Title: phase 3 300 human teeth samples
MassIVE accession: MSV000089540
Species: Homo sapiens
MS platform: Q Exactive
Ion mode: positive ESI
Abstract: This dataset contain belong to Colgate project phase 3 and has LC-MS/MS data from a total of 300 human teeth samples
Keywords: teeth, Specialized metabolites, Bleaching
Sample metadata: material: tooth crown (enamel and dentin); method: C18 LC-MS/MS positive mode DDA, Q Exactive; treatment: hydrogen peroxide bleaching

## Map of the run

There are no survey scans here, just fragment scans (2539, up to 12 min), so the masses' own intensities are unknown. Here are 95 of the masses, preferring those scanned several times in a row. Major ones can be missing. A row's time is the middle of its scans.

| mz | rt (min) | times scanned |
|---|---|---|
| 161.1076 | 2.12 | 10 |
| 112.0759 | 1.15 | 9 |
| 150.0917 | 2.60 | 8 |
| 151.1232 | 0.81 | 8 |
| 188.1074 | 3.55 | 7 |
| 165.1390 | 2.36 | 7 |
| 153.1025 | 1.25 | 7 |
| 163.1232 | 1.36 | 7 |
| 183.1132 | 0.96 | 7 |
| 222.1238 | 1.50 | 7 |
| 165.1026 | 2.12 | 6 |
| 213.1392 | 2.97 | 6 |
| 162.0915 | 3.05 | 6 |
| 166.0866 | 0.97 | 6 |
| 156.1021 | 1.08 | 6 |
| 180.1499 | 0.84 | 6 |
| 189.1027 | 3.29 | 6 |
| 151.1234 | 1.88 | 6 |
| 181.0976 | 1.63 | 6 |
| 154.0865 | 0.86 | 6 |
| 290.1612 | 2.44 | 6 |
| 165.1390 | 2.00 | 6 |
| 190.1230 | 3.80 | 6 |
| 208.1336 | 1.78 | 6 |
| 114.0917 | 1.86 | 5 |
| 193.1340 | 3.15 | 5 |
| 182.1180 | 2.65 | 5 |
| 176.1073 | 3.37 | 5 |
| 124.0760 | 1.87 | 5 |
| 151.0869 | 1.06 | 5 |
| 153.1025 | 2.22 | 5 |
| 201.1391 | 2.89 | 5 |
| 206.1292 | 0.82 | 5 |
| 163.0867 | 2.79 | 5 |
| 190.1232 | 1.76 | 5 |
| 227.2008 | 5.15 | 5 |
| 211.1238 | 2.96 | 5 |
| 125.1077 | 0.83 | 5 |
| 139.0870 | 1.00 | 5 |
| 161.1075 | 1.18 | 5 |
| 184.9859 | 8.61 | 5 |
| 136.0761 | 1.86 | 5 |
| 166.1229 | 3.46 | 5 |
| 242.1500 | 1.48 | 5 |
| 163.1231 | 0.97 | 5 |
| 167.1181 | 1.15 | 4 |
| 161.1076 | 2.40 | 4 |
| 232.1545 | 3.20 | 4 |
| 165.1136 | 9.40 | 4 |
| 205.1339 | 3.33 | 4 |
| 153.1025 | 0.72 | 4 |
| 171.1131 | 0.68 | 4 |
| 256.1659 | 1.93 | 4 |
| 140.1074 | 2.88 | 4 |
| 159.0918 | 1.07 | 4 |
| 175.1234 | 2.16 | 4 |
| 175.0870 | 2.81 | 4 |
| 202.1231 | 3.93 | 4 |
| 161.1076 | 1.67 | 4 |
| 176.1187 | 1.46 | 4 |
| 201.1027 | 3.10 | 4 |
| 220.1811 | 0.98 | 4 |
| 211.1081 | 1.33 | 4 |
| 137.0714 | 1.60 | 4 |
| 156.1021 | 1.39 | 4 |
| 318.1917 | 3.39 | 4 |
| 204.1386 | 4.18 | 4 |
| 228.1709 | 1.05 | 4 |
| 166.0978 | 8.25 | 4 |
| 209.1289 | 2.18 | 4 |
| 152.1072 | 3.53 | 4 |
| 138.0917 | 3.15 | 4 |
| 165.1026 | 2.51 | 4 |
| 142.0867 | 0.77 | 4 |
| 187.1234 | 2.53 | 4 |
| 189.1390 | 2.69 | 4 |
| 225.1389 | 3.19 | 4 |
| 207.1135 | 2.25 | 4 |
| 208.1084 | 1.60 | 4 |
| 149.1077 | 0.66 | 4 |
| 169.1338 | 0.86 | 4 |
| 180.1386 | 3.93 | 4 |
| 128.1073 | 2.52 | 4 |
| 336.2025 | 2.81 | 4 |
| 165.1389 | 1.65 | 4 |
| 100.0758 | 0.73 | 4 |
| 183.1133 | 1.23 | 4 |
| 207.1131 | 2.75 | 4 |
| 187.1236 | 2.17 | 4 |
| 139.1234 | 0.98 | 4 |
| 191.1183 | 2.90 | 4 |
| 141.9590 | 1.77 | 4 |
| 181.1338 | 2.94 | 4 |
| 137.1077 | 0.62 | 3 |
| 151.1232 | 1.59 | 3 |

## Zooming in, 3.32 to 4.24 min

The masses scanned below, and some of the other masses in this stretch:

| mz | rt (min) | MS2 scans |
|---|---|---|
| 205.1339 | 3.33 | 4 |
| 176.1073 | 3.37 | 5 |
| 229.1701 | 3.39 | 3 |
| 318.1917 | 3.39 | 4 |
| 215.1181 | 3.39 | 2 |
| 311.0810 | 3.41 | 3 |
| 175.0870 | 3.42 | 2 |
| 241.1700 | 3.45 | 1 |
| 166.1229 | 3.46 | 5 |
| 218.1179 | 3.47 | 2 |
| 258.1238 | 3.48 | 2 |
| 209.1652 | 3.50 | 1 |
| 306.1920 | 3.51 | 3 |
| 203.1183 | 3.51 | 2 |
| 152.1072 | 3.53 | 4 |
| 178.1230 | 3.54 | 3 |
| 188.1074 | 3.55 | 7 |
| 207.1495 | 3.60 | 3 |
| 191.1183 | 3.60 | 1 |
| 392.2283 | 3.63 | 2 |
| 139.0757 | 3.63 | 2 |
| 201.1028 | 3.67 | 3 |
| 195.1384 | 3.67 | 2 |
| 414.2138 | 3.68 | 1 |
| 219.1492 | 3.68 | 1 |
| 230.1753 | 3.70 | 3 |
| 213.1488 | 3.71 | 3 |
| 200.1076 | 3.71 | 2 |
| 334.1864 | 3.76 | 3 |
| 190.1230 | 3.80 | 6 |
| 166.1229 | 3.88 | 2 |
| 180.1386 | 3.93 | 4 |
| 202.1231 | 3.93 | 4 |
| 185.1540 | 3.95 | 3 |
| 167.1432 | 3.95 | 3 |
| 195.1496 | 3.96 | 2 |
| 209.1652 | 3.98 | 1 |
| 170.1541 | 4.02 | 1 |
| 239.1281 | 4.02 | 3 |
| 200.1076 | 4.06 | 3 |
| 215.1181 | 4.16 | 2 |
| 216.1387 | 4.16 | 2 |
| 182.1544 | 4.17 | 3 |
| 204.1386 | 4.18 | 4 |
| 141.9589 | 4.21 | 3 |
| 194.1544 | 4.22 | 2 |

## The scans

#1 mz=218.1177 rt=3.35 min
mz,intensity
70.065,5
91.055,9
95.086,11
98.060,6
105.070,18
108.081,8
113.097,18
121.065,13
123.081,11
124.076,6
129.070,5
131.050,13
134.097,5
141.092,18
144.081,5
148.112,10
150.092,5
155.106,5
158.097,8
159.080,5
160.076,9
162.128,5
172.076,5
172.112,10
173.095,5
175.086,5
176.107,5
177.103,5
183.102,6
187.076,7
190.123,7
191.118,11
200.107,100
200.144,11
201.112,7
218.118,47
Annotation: Likely formula C13H15NO2 ([M+H]+, ion C13H16NO2+). (p = 0.77).
Fragment ions: 218.118 precursor; 200.107 C13H14NO+ (loss of H2O); 190.123 C12H16NO+ (loss of CO); 187.076 C12H11O2+ (loss of CH5N); 176.107 C11H14NO+ (loss of C2H2O); 172.112 C12H14N+ (loss of CH2O2); 172.076 C11H10NO+ (loss of C2H6O); 162.128 C11H16N+ (loss of C2O2); 160.076 C10H10NO+ (loss of C3H6O); 159.080 C11H11O+ (loss of C2H5NO); 158.097 C11H12N+ (loss of C2H4O2); 150.092 C9H12NO+ (loss of C4H4O); 148.112 C10H14N+ (loss of C3H2O2); 144.081 C10H10N+ (loss of C3H6O2); 141.092 C8H13O2+ (loss of C5H3N); 134.097 C9H12N+ (loss of C4H4O2); 131.050 C9H7O+ (loss of C4H9NO); 129.070 C10H9+ (loss of C3H7NO2); 124.076 C7H10NO+ (loss of C6H6O); 123.081 C8H11O+ (loss of C5H5NO); 121.065 C8H9O+ (loss of C5H7NO); 113.097 C7H13O+; 108.081 C7H10N+; 105.070 C8H9+; 98.060 C5H8NO+; 95.086 C7H11+; 91.055 C7H7+; 70.065 C4H8N+

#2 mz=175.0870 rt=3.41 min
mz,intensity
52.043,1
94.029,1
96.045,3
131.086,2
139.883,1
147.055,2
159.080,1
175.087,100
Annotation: Composition C10H11N2O+; not identified further. (p = 0.96).
Ranked candidates for C10H10N2O [M+H]+: 2,3-dihydro-1H-pyrazolo[1,2-a]indazol-5-one, O=c1c2ccccc2n2n1CCC2 0.24; 2,3-dihydro-1H-pyrrolo[1,2-a]benzimidazol-7-ol, Oc1ccc2nc3n(c2c1)CCC3 0.04; none of these 0.72
Fragment ions: 175.087 precursor; 147.055 C8H7N2O+ (loss of C2H4); 96.045 C5H6NO+ (loss of C5H5N); 94.029 C5H4NO+ (loss of C5H7N)

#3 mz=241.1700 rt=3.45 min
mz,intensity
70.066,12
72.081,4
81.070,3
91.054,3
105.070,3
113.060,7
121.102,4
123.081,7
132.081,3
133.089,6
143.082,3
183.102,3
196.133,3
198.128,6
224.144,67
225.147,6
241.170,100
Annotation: Composition C16H21N2+; not identified further. (p = 0.99).
Fragment ions: 241.170 precursor; 224.144 C16H18N+ (loss of NH3); 198.128 C14H16N+ (loss of C2H5N); 132.081 C9H10N+; 121.102 C9H13+; 105.070 C8H9+; 91.054 C7H7+; 81.070 C6H9+; 72.081 C4H10N+; 70.066 C4H8N+

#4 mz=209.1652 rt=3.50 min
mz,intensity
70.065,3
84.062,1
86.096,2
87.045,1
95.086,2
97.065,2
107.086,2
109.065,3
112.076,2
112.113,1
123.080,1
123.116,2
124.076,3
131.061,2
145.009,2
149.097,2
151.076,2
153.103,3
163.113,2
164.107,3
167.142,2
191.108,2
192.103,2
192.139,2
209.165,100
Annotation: Composition C12H21N2O+; not identified further. (p = 0.94).
Ranked candidates for C12H20N2O [M+H]+: CCC1N2CC3(C)CN1CC(C)(C2)C3=O 0.29; CC12CN3CC(C)(CN(C1)C3(C)C)C2=O 0.07; 1-ethyl-8-methyl-3,6-diazatricyclo[4.3.1.13,8]undecan-9-one, CCC12CN3CCN(CC(C)(C3)C1=O)C2 0.04; none of these 0.60
Fragment ions: 209.165 precursor; 192.139 C12H18NO+ (loss of NH3); 164.107 C10H14NO+ (loss of C2H7N); 163.113 C11H15O+ (loss of CH6N2); 153.103 C8H13N2O+ (loss of C4H8); 149.097 C10H13O+ (loss of C2H8N2); 124.076 C7H10NO+ (loss of C5H11N); 123.116 C9H15+ (loss of C3H6N2O); 123.080 C8H11O+ (loss of C4H10N2); 112.113 C7H14N+ (loss of C5H7NO); 112.076 C6H10NO+ (loss of C6H11N); 109.065 C7H9O+; 107.086 C8H11+; 97.065 C6H9O+; 95.086 C7H11+; 86.096 C5H12N+; 70.065 C4H8N+

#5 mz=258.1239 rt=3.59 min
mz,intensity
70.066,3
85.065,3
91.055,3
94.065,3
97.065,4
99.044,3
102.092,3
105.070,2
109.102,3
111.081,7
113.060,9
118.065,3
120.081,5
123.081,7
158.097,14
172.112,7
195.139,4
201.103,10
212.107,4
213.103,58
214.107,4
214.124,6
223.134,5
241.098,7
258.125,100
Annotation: Likely formula C14H15N3O2 ([M+H]+, ion C14H16N3O2+). (p = 0.84).
Fragment ions: 258.125 precursor; 241.098 C14H13N2O2+ (loss of NH3); 213.103 C13H13N2O+ (loss of CH3NO); 201.103 C12H13N2O+ (loss of C2H3NO); 172.112 C12H14N+ (loss of C2H2N2O2); 158.097 C11H12N+; 123.081 C8H11O+; 120.081 C8H10N+; 118.065 C8H8N+; 113.060 C6H9O2+; 111.081 C7H11O+; 109.102 C8H13+; 105.070 C8H9+; 99.044 C5H7O2+; 97.065 C6H9O+; 94.065 C6H8N+; 91.055 C7H7+; 85.065 C5H9O+; 70.066 C4H8N+

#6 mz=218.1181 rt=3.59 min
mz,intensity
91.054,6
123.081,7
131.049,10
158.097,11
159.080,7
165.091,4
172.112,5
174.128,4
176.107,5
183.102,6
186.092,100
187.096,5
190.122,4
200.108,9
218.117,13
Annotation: Composition C13H16NO2+; not identified further. (p = 1.00).
Fragment ions: 218.117 precursor; 200.108 C13H14NO+ (loss of H2O); 190.122 C12H16NO+ (loss of CO); 186.092 C12H12NO+ (loss of CH4O); 176.107 C11H14NO+ (loss of C2H2O); 174.128 C12H16N+ (loss of CO2); 172.112 C12H14N+ (loss of CH2O2); 165.091 C10H13O2+ (loss of C3H3N); 159.080 C11H11O+ (loss of C2H5NO); 158.097 C11H12N+ (loss of C2H4O2); 131.049 C9H7O+ (loss of C4H9NO); 123.081 C8H11O+ (loss of C5H5NO); 91.054 C7H7+

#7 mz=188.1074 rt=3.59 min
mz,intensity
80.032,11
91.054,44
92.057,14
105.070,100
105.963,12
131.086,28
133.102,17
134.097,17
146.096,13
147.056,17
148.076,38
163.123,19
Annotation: Composition C12H14NO+; not identified further. (p = 0.98).
Fragment ions: 148.076 C9H10NO+ (loss of C3H4); 146.096 C10H12N+ (loss of C2H2O); 134.097 C9H12N+ (loss of C3H2O); 133.102 C10H13+ (loss of C2HNO); 131.086 C10H11+ (loss of C2H3NO); 105.070 C8H9+ (loss of C4H5NO); 91.054 C7H7+ (loss of C5H7NO)

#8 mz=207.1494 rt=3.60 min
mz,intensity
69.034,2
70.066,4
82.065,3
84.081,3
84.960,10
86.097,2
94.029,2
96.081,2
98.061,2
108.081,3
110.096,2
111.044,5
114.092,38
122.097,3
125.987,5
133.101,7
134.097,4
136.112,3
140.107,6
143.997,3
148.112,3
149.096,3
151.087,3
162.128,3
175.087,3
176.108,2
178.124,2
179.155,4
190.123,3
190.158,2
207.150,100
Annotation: Composition C12H19N2O+; not identified further. (p = 0.97).
Fragment ions: 207.150 precursor; 190.123 C12H16NO+ (loss of NH3); 179.155 C11H19N2+ (loss of CO); 176.108 C11H14NO+ (loss of CH5N); 162.128 C11H16N+ (loss of CH3NO); 151.087 C8H11N2O+ (loss of C4H8); 149.096 C10H13O+ (loss of C2H6N2); 148.112 C10H14N+ (loss of C2H5NO); 140.107 C8H14NO+ (loss of C4H5N); 136.112 C9H14N+ (loss of C3H5NO); 134.097 C9H12N+ (loss of C3H7NO); 133.101 C10H13+ (loss of C2H6N2O); 122.097 C8H12N+ (loss of C4H7NO); 114.092 C6H12NO+ (loss of C6H7N); 110.096 C7H12N+ (loss of C5H7NO); 108.081 C7H10N+ (loss of C5H9NO); 98.061 C5H8NO+; 96.081 C6H10N+; 94.029 C5H4NO+; 86.097 C5H12N+; 84.081 C5H10N+; 82.065 C5H8N+; 70.066 C4H8N+; 69.034 C4H5O+

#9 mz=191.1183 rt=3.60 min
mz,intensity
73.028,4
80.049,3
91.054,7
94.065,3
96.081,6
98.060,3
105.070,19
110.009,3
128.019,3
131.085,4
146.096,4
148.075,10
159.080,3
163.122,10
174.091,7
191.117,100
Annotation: Composition C11H15N2O+; not identified further. (p = 0.92).
Fragment ions: 191.117 precursor; 174.091 C11H12NO+ (loss of NH3); 148.075 C9H10NO+ (loss of C2H5N); 146.096 C10H12N+ (loss of CH3NO); 131.085 C10H11+ (loss of CH4N2O); 105.070 C8H9+ (loss of C3H6N2O); 98.060 C5H8NO+ (loss of C6H7N); 96.081 C6H10N+ (loss of C5H5NO); 94.065 C6H8N+ (loss of C5H7NO); 91.054 C7H7+; 80.049 C5H6N+

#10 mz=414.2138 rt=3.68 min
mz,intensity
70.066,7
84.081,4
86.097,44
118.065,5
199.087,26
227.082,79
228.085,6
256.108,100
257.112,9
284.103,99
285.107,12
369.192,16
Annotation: Composition C21H28N5O4+; not identified further. (p = 0.99).
Fragment ions: 284.103 C15H14N3O3+; 256.108 C14H14N3O2+; 227.082 C13H11N2O2+; 199.087 C12H11N2O+; 118.065 C8H8N+; 86.097 C5H12N+; 84.081 C5H10N+; 70.066 C4H8N+

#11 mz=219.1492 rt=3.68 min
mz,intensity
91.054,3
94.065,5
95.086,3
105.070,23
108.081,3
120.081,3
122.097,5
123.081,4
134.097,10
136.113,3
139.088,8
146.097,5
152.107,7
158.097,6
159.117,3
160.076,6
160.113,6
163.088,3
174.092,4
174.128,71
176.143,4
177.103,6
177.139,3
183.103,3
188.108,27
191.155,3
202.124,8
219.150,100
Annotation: Likely formula C13H18N2O ([M+H]+, ion C13H19N2O+). (p = 0.84).
Fragment ions: 219.150 precursor; 202.124 C13H16NO+ (loss of NH3); 191.155 C12H19N2+ (loss of CO); 188.108 C12H14NO+ (loss of CH5N); 177.139 C11H17N2+ (loss of C2H2O); 177.103 C10H13N2O+ (loss of C3H6); 176.143 C12H18N+ (loss of HNCO); 174.128 C12H16N+ (loss of CH3NO); 174.092 C11H12NO+ (loss of C2H7N); 163.088 C9H11N2O+ (loss of C4H8); 160.113 C11H14N+ (loss of C2H5NO); 160.076 C10H10NO+ (loss of C3H9N); 159.117 C12H15+ (loss of CH4N2O); 158.097 C11H12N+ (loss of C2H7NO); 152.107 C9H14NO+ (loss of C4H5N); 146.097 C10H12N+ (loss of C3H7NO); 139.088 C7H11N2O+ (loss of C6H8); 136.113 C9H14N+ (loss of C4H5NO); 134.097 C9H12N+ (loss of C4H7NO); 123.081 C8H11O+ (loss of C5H8N2); 122.097 C8H12N+ (loss of C5H7NO); 120.081 C8H10N+ (loss of C5H9NO); 108.081 C7H10N+; 105.070 C8H9+; 95.086 C7H11+; 94.065 C6H8N+; 91.054 C7H7+

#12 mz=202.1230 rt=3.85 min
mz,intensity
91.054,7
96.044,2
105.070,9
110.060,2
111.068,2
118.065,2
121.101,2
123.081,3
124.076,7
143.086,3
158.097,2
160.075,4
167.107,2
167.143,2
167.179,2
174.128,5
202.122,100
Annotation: Composition C13H16NO+; not identified further. (p = 0.96).
Fragment ions: 202.122 precursor; 174.128 C12H16N+ (loss of CO); 158.097 C11H12N+ (loss of C2H4O); 143.086 C11H11+ (loss of C2H5NO); 124.076 C7H10NO+ (loss of C6H6); 123.081 C8H11O+ (loss of C5H5N); 121.101 C9H13+ (loss of C4H3NO); 118.065 C8H8N+ (loss of C5H8O); 110.060 C6H8NO+ (loss of C7H8); 105.070 C8H9+ (loss of C5H7NO); 96.044 C5H6NO+; 91.054 C7H7+

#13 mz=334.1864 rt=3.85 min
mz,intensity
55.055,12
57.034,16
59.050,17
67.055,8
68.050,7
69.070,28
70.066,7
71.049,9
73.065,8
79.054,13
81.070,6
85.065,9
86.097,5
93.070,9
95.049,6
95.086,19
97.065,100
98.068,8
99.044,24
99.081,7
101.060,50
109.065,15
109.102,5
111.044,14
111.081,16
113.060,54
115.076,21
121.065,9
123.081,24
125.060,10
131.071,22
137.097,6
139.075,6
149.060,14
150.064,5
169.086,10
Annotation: Composition C15H28NO7+; not identified further. (p = 0.98).
Fragment ions: 169.086 C9H13O3+; 149.060 C9H9O2+; 139.075 C8H11O2+; 137.097 C9H13O+; 131.071 C6H11O3+; 125.060 C7H9O2+; 123.081 C8H11O+; 121.065 C8H9O+; 115.076 C6H11O2+; 113.060 C6H9O2+; 111.081 C7H11O+; 111.044 C6H7O2+; 109.102 C8H13+; 109.065 C7H9O+; 101.060 C5H9O2+; 99.081 C6H11O+; 99.044 C5H7O2+; 97.065 C6H9O+; 95.086 C7H11+; 95.049 C6H7O+; 93.070 C7H9+; 85.065 C5H9O+; 81.070 C6H9+; 79.054 C6H7+; 73.065 C4H9O+; 71.049 C4H7O+; 69.070 C5H9+; 67.055 C5H7+; 59.050 C3H7O+; 57.034 C3H5O+; 55.055 C4H7+

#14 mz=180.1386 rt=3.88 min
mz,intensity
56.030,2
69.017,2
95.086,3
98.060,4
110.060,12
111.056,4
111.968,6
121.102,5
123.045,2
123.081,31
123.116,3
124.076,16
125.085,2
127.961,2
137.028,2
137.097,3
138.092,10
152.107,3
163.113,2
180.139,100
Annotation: Composition C11H18NO+; not identified further. (p = 1.00).
Fragment ions: 180.139 precursor; 152.107 C9H14NO+ (loss of C2H4); 138.092 C8H12NO+ (loss of C3H6); 137.097 C9H13O+ (loss of C2H5N); 124.076 C7H10NO+ (loss of C4H8); 123.116 C9H15+ (loss of C2H3NO); 123.081 C8H11O+ (loss of C3H7N); 121.102 C9H13+ (loss of C2H5NO); 110.060 C6H8NO+ (loss of C5H10); 98.060 C5H8NO+ (loss of C6H10); 95.086 C7H11+ (loss of C4H7NO)

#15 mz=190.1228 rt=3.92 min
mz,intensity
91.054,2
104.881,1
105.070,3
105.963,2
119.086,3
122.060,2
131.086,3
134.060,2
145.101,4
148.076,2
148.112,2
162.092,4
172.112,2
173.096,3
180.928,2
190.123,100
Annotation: Likely formula C12H15NO ([M+H]+, ion C12H16NO+). (p = 0.72).
Fragment ions: 190.123 precursor; 173.096 C12H13O+ (loss of NH3); 172.112 C12H14N+ (loss of H2O); 162.092 C10H12NO+ (loss of C2H4); 148.112 C10H14N+ (loss of C2H2O); 148.076 C9H10NO+ (loss of C3H6); 145.101 C11H13+ (loss of CH3NO); 134.060 C8H8NO+ (loss of C4H8); 131.086 C10H11+ (loss of C2H5NO); 122.060 C7H8NO+ (loss of C5H8); 119.086 C9H11+ (loss of C3H5NO); 105.070 C8H9+ (loss of C4H7NO); 91.054 C7H7+ (loss of C5H9NO)

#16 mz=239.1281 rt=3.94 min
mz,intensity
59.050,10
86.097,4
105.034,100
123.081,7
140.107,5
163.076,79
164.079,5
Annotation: Likely formula C13H18O4 ([M+H]+, ion C13H19O4+). (p = 0.96).
Ranked candidates for C13H18O4 [M+H]+: 2-[2-(2-methoxyethoxy)ethoxy]-1-phenylethanone, COCCOCCOCC(=O)c1ccccc1 0.14; 1-(2-hydroxypropoxy)propan-2-yl benzoate, CC(O)COCC(C)OC(=O)c1ccccc1 0.09; none of these 0.77
Fragment ions: 163.076 C10H11O2+ (loss of C3H8O2); 123.081 C8H11O+; 105.034 C7H5O+; 59.050 C3H7O+

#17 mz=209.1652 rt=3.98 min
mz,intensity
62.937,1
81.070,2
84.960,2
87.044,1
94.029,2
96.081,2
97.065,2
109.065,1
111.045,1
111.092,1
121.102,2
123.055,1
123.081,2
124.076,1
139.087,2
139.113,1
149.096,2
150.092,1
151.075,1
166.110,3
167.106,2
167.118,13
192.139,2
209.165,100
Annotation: Likely formula C12H20N2O ([M+H]+, ion C12H21N2O+). (p = 0.97).
Fragment ions: 209.165 precursor; 192.139 C12H18NO+ (loss of NH3); 167.118 C9H15N2O+ (loss of C3H6); 166.110 C9H14N2O+•; 150.092 C9H12NO+ (loss of C3H9N); 149.096 C10H13O+ (loss of C2H8N2); 139.113 C9H15O+ (loss of C3H6N2); 139.087 C7H11N2O+ (loss of C5H10); 124.076 C7H10NO+ (loss of C5H11N); 123.081 C8H11O+ (loss of C4H10N2); 123.055 C6H7N2O+ (loss of C6H14); 121.102 C9H13+ (loss of C3H8N2O); 111.092 C6H11N2+ (loss of C6H10O); 109.065 C7H9O+; 97.065 C6H9O+; 96.081 C6H10N+; 94.029 C5H4NO+; 81.070 C6H9+

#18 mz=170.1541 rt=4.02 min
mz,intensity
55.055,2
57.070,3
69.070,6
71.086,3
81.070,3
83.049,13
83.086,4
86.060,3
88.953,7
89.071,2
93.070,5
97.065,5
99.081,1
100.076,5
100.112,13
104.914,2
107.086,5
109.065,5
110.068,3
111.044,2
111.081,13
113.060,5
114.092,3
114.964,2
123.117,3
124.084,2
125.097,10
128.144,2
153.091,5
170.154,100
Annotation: Likely formula C10H19NO ([M+H]+, ion C10H20NO+). (p = 0.90).
Fragment ions: 170.154 precursor; 128.144 C8H18N+ (loss of C2H2O); 125.097 C8H13O+ (loss of C2H7N); 123.117 C9H15+ (loss of CH5NO); 114.092 C6H12NO+ (loss of C4H8); 111.081 C7H11O+ (loss of C3H9N); 107.086 C8H11+; 100.112 C6H14N+ (loss of C4H6O); 100.076 C5H10NO+ (loss of C5H10); 99.081 C6H11O+ (loss of C4H9N); 97.065 C6H9O+ (loss of C4H11N); 93.070 C7H9+; 86.060 C4H8NO+ (loss of C6H12); 83.086 C6H11+ (loss of C4H9NO); 83.049 C5H7O+ (loss of C5H13N); 81.070 C6H9+ (loss of C4H11NO); 71.086 C5H11+ (loss of C5H9NO); 69.070 C5H9+; 57.070 C4H9+; 55.055 C4H7+

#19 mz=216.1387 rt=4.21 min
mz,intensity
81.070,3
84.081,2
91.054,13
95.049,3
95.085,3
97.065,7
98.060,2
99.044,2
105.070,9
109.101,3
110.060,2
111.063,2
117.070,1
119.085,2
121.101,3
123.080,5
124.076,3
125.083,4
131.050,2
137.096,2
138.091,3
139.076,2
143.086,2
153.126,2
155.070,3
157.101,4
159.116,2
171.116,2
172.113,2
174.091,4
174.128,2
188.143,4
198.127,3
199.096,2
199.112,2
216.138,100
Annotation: Likely formula C14H17NO ([M+H]+, ion C14H18NO+). (p = 0.74).
Fragment ions: 216.138 precursor; 199.112 C14H15O+ (loss of NH3); 188.143 C13H18N+ (loss of CO); 174.128 C12H16N+ (loss of C2H2O); 174.091 C11H12NO+ (loss of C3H6); 157.101 C12H13+ (loss of C2H5NO); 143.086 C11H11+ (loss of C3H7NO); 138.091 C8H12NO+ (loss of C6H6); 137.096 C9H13O+ (loss of C5H5N); 131.050 C9H7O+ (loss of C5H11N); 124.076 C7H10NO+ (loss of C7H8); 123.080 C8H11O+ (loss of C6H7N); 121.101 C9H13+ (loss of C5H5NO); 119.085 C9H11+ (loss of C5H7NO); 117.070 C9H9+ (loss of C5H9NO); 110.060 C6H8NO+; 109.101 C8H13+; 105.070 C8H9+; 98.060 C5H8NO+; 97.065 C6H9O+; 95.085 C7H11+; 95.049 C6H7O+; 91.054 C7H7+; 84.081 C5H10N+; 81.070 C6H9+

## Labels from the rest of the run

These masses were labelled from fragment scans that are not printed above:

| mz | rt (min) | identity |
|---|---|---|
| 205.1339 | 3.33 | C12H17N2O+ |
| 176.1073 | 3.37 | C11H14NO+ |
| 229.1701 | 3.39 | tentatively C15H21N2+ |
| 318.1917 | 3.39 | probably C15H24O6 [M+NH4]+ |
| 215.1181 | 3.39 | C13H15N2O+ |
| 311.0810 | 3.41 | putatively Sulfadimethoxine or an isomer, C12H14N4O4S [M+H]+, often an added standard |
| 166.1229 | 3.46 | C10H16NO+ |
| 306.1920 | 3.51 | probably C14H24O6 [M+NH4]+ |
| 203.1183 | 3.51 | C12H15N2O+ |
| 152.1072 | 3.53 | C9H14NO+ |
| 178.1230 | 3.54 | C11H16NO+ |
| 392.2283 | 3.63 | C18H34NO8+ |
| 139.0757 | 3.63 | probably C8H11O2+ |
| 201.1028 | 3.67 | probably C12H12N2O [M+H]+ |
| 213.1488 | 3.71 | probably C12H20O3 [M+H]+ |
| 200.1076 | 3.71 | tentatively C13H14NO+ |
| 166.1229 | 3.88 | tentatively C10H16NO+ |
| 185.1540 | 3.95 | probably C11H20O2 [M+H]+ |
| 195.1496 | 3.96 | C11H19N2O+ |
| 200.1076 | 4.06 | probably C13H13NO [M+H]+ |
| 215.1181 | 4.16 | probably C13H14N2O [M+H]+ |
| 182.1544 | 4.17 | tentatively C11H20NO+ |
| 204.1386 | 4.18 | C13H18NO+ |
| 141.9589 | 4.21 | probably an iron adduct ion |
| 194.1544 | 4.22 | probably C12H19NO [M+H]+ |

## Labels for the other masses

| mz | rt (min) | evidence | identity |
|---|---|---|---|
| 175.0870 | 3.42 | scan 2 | C10H11N2O+ |
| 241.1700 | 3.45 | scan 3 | C16H21N2+ |
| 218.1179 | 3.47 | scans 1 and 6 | probably C13H15NO2 [M+H]+ |
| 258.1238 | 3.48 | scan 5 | probably C14H15N3O2 [M+H]+ |
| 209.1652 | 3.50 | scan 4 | C12H21N2O+ |
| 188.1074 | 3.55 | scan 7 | C12H14NO+ |
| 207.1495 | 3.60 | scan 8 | C12H19N2O+ |
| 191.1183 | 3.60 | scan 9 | C11H15N2O+ |
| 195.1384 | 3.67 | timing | probably [M+H-H2O]+ of the molecule that gives 213.1488 (C12H20O3) |
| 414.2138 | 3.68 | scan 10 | C21H28N5O4+ |
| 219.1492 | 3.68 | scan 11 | probably C13H18N2O [M+H]+ |
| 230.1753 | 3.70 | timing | probably [M+NH4]+ of the molecule that gives 213.1488 (C12H20O3) |
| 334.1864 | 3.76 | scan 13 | C15H28NO7+ |
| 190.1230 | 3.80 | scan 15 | probably C12H15NO [M+H]+ |
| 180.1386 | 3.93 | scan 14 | C11H18NO+ |
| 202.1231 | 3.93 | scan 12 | C13H16NO+ |
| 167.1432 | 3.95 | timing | probably [M+H-H2O]+ of the molecule that gives 185.1540 (C11H20O2) |
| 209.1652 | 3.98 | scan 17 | probably C12H20N2O [M+H]+ |
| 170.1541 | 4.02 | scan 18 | probably C10H19NO [M+H]+ |
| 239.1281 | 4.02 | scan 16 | probably C13H18O4 [M+H]+ |
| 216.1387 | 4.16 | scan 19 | probably C14H17NO [M+H]+ |

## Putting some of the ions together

- At 3.71 min, 3 masses probably come from one molecule, C12H20O3: 213.1488 [M+H]+, 230.1753 [M+NH4]+ and 195.1384 [M+H-H2O]+.
- At 3.95 min, 2 masses probably come from one molecule, C11H20O2: 185.1540 [M+H]+ and 167.1432 [M+H-H2O]+.